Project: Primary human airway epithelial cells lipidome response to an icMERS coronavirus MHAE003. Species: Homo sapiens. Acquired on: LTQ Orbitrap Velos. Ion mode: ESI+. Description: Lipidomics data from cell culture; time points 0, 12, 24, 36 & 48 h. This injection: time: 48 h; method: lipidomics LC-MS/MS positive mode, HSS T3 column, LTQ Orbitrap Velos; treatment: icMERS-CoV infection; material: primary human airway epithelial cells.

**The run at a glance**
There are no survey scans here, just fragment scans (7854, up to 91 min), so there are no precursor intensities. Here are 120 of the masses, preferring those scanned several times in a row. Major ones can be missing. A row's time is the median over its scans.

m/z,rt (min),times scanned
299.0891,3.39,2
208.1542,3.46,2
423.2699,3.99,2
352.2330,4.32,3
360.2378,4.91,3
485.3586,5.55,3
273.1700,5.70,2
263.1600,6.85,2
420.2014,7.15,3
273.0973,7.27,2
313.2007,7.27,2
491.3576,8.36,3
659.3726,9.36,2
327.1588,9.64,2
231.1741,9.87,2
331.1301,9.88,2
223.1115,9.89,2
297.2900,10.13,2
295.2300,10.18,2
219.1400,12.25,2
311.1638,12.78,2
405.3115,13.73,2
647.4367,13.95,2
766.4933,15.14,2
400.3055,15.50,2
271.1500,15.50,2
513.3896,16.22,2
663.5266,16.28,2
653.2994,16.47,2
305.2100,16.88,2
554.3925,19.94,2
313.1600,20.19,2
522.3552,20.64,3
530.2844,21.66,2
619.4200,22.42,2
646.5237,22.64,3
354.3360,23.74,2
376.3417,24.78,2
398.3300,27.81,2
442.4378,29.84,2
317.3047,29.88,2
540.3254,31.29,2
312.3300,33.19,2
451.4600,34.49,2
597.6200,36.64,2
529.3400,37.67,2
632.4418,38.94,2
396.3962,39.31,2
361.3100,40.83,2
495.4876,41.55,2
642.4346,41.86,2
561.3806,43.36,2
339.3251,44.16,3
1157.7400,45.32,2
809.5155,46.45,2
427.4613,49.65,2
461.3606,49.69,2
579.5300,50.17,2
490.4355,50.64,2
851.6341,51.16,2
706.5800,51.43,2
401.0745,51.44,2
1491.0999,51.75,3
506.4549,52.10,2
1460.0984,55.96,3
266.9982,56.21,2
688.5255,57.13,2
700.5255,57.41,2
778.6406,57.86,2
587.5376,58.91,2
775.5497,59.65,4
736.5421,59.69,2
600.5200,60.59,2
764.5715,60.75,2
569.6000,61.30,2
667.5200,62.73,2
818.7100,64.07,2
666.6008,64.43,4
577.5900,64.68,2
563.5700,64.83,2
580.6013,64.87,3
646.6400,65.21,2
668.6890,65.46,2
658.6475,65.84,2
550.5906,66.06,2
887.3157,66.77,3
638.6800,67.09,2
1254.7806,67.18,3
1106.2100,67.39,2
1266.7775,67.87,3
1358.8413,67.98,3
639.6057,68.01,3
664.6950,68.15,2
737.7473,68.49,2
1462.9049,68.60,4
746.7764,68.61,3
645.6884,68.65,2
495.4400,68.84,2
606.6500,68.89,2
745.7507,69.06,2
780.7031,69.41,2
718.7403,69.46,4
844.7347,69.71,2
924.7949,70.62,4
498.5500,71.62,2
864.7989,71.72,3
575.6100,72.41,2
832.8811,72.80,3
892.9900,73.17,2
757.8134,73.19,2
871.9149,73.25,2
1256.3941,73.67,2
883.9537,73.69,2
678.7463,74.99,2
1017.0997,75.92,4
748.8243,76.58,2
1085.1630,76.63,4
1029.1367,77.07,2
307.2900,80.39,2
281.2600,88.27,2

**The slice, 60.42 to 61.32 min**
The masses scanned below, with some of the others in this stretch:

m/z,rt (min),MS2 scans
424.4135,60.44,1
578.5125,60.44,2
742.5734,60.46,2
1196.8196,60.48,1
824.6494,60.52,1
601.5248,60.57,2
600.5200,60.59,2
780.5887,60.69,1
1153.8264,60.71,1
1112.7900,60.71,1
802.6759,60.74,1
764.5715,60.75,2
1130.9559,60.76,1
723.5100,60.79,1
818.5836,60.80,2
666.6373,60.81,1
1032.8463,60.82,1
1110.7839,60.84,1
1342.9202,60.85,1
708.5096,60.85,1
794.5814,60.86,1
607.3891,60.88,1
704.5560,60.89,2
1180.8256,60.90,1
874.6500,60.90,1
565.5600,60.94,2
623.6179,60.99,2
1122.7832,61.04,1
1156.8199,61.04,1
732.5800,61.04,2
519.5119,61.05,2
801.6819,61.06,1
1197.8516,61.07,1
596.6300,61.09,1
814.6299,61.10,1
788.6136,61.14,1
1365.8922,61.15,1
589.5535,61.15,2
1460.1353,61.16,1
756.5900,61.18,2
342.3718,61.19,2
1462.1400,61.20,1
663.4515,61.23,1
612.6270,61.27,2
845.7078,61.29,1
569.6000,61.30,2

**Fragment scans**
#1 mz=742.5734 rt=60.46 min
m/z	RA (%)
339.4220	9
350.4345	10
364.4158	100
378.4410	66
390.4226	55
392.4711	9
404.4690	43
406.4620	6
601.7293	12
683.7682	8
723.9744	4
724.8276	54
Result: Ion formula probably C42H81NO7P+. Some main peaks are unassigned, so the spectrum may be mixed.

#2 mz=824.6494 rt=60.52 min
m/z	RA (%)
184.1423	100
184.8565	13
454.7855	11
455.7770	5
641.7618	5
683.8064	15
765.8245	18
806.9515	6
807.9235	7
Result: Ion formula probably C48H91NO7P+. This scan alone may not settle the call. Some main peaks are unassigned, so the spectrum may be mixed.

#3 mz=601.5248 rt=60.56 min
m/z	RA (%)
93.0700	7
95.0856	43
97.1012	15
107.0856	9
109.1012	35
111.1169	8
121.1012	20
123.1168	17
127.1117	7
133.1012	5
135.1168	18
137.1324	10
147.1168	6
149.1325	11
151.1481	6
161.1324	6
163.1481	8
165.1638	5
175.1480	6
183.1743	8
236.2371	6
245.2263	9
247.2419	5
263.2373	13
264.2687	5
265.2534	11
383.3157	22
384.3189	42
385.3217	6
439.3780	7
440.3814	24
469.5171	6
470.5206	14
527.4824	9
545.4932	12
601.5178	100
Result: Ion formula probably C35H70NO6+.

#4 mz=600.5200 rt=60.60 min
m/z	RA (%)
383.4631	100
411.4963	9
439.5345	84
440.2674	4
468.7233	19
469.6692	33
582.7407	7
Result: Composition C35H70NO6+; not identified further. This scan alone may not settle the call. Some main peaks are unassigned, so the spectrum may be mixed.

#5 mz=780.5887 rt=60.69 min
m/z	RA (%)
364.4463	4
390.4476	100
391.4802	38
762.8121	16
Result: Ion formula probably C45H83NO7P+. Some main peaks are unassigned, so the spectrum may be mixed.

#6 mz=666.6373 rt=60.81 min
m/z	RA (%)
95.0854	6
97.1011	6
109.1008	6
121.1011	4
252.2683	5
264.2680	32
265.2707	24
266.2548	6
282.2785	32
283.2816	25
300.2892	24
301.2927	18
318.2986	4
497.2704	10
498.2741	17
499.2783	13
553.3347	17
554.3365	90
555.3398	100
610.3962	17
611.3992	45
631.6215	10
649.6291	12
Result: Composition C42H84NO4+; not identified further. Some main peaks are unassigned, so the spectrum may be mixed.

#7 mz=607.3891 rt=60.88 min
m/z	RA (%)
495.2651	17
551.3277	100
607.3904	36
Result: C38H56O4P+; most likely C38H55O4P as [M+H]+. No structure assigned. This scan alone may not settle the call. Confidence 0.75.
Chance of each structure for C38H55O4P [M+H]+:
CC(C)(C)c1ccc(OP(=O)(Oc2ccc(C(C)(C)C)cc2C(C)(C)C)Oc2ccc(C(C)(C)C)cc2C(C)(C)C)cc1 (in silico) 11%
(2-tert-butylphenyl) bis(2,4-ditert-butylphenyl) phosphate, CC(C)(C)c1ccc(OP(=O)(Oc2ccccc2C(C)(C)C)Oc2ccc(C(C)(C)C)cc2C(C)(C)C)c(C(C)(C)C)c1 5%
something else 84%
Peak formulas, by exact mass:
m/z 607.3904 C38H56O4P+ precursor
m/z 551.3277 C34H48O4P+ (loss of C4H8)
m/z 495.2651 C30H40O4P+ (loss of C8H16)

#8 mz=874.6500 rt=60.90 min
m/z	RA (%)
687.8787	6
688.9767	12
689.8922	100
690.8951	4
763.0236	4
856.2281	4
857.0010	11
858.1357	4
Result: Ion formula probably C48H93NO10P+. This scan alone may not settle the call. Some main peaks are unassigned, so the spectrum may be mixed.

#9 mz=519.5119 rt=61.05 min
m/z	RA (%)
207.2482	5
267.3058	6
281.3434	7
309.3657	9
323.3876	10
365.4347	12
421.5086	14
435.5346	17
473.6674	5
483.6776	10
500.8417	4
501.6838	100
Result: Ion formula probably C35H67O2+. This scan alone may not settle the call. Some main peaks are unassigned, so the spectrum may be mixed.

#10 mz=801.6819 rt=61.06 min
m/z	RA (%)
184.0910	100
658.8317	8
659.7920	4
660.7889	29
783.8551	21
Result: Ion formula probably C46H94N2O6P+. This scan alone may not settle the call. Some main peaks are unassigned, so the spectrum may be mixed.

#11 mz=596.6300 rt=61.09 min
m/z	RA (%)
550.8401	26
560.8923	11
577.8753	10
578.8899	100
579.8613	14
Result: Reads as inorganic or metal-containing ion. This scan alone may not settle the call. Confidence 0.78.

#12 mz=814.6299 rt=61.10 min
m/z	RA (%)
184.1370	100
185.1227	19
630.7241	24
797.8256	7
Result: Ion formula probably C46H89NO8P+. Confidence 0.63.

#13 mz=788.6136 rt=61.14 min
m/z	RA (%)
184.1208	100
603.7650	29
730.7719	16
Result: Ion formula probably C44H87NO8P+. This scan alone may not settle the call. Some main peaks are unassigned, so the spectrum may be mixed.

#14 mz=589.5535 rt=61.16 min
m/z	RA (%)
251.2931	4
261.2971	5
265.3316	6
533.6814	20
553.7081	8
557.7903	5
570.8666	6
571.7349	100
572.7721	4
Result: Composition C39H73O3+; not identified further. This scan alone may not settle the call. Some main peaks are unassigned, so the spectrum may be mixed.

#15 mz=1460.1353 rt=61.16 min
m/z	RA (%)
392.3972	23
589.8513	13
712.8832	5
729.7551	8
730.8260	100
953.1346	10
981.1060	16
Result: Ion formula probably C82H161N2O14P2+. Another ion of the same compound would help confirm this. Some main peaks are unassigned, so the spectrum may be mixed.

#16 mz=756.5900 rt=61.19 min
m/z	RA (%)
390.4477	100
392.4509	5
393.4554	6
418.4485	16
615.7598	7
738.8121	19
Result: Composition C43H83NO7P+; not identified further. This scan alone may not settle the call. Some main peaks are unassigned, so the spectrum may be mixed.

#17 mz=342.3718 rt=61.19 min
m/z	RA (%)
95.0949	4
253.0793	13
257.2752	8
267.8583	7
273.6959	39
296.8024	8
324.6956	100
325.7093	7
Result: Composition C22H48NO+; not identified further. This scan alone may not settle the call. Some main peaks are unassigned, so the spectrum may be mixed.

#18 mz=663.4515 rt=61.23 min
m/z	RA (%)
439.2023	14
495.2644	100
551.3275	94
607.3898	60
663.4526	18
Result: [M+H]+ of C42H63O4P, probably Tris(2,4-di-tert-butylphenyl)phosphate, CC(C)(C)c1ccc(OP(=O)(Oc2ccc(C(C)(C)C)cc2C(C)(C)C)Oc2ccc(C(C)(C)C)cc2C(C)(C)C)c(C(C)(C)C)c1. Confidence 0.80.
Chance of each structure for C42H63O4P [M+H]+:
Tris(2,4-di-tert-butylphenyl)phosphate, CC(C)(C)c1ccc(OP(=O)(Oc2ccc(C(C)(C)C)cc2C(C)(C)C)Oc2ccc(C(C)(C)C)cc2C(C)(C)C)c(C(C)(C)C)c1 80%
tris(3,5-ditert-butylphenyl) phosphate, CC(C)(C)c1cc(OP(=O)(Oc2cc(C(C)(C)C)cc(C(C)(C)C)c2)Oc2cc(C(C)(C)C)cc(C(C)(C)C)c2)cc(C(C)(C)C)c1 4%
something else 16%
Peak formulas, by exact mass:
m/z 663.4526 C42H64O4P+ precursor
m/z 607.3898 C38H56O4P+ (loss of C4H8)
m/z 551.3275 C34H48O4P+ (loss of C8H16)
m/z 495.2644 C30H40O4P+ (loss of C12H24)
m/z 439.2023 C26H32O4P+

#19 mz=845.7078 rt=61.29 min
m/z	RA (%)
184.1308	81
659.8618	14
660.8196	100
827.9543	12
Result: Ion formula probably C48H98N2O7P+. This scan alone may not settle the call. Some main peaks are unassigned, so the spectrum may be mixed.

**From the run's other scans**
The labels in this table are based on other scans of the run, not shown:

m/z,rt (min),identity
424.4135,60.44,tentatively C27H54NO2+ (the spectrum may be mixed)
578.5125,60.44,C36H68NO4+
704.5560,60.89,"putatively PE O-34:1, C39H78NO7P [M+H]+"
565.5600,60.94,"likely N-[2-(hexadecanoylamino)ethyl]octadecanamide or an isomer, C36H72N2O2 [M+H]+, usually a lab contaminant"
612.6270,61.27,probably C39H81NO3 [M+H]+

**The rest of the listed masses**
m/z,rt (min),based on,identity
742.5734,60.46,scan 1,tentatively C42H81NO7P+ (the spectrum may be mixed)
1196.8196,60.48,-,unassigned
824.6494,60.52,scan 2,tentatively C48H91NO7P+ (the spectrum may be mixed)
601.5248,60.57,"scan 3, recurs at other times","perhaps an isotope peak of C35H70NO6+ (perhaps background, or a peak's tail)"
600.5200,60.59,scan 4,probably C35H70NO6+ (the spectrum may be mixed)
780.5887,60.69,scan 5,tentatively C45H83NO7P+ (the spectrum may be mixed)
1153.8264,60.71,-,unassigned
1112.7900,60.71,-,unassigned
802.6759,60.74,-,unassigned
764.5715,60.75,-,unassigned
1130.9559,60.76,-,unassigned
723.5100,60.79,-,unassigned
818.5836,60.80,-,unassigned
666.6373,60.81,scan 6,probably C42H84NO4+ (the spectrum may be mixed)
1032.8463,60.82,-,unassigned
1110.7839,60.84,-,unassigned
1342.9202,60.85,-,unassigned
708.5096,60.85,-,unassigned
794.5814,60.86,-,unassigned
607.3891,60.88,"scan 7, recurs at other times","probably C38H55O4P [M+H]+ (perhaps background, or a peak's tail)"
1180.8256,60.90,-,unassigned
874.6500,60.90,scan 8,tentatively C48H93NO10P+ (the spectrum may be mixed)
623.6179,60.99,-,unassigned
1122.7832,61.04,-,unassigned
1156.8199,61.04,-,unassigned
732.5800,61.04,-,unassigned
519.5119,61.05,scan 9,tentatively C35H67O2+ (the spectrum may be mixed)
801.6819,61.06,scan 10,tentatively C46H94N2O6P+ (the spectrum may be mixed)
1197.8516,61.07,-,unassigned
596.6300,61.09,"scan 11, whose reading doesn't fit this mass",unassigned
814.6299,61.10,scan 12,tentatively C46H89NO8P+
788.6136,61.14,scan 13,tentatively C44H87NO8P+ (the spectrum may be mixed)
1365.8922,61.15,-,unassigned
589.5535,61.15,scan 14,probably C39H73O3+ (the spectrum may be mixed)
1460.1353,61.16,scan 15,tentatively C82H161N2O14P2+ (the spectrum may be mixed)
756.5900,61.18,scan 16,probably C43H83NO7P+ (the spectrum may be mixed)
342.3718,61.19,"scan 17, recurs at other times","probably C22H48NO+ (the spectrum may be mixed) (perhaps background, or a peak's tail)"
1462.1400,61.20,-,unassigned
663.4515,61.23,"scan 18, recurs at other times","likely Tris(2,4-di-tert-butylphenyl)phosphate, C42H63O4P [M+H]+, usually a lab contaminant (perhaps background, or a peak's tail)"
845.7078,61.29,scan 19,tentatively C48H98N2O7P+ (the spectrum may be mixed)
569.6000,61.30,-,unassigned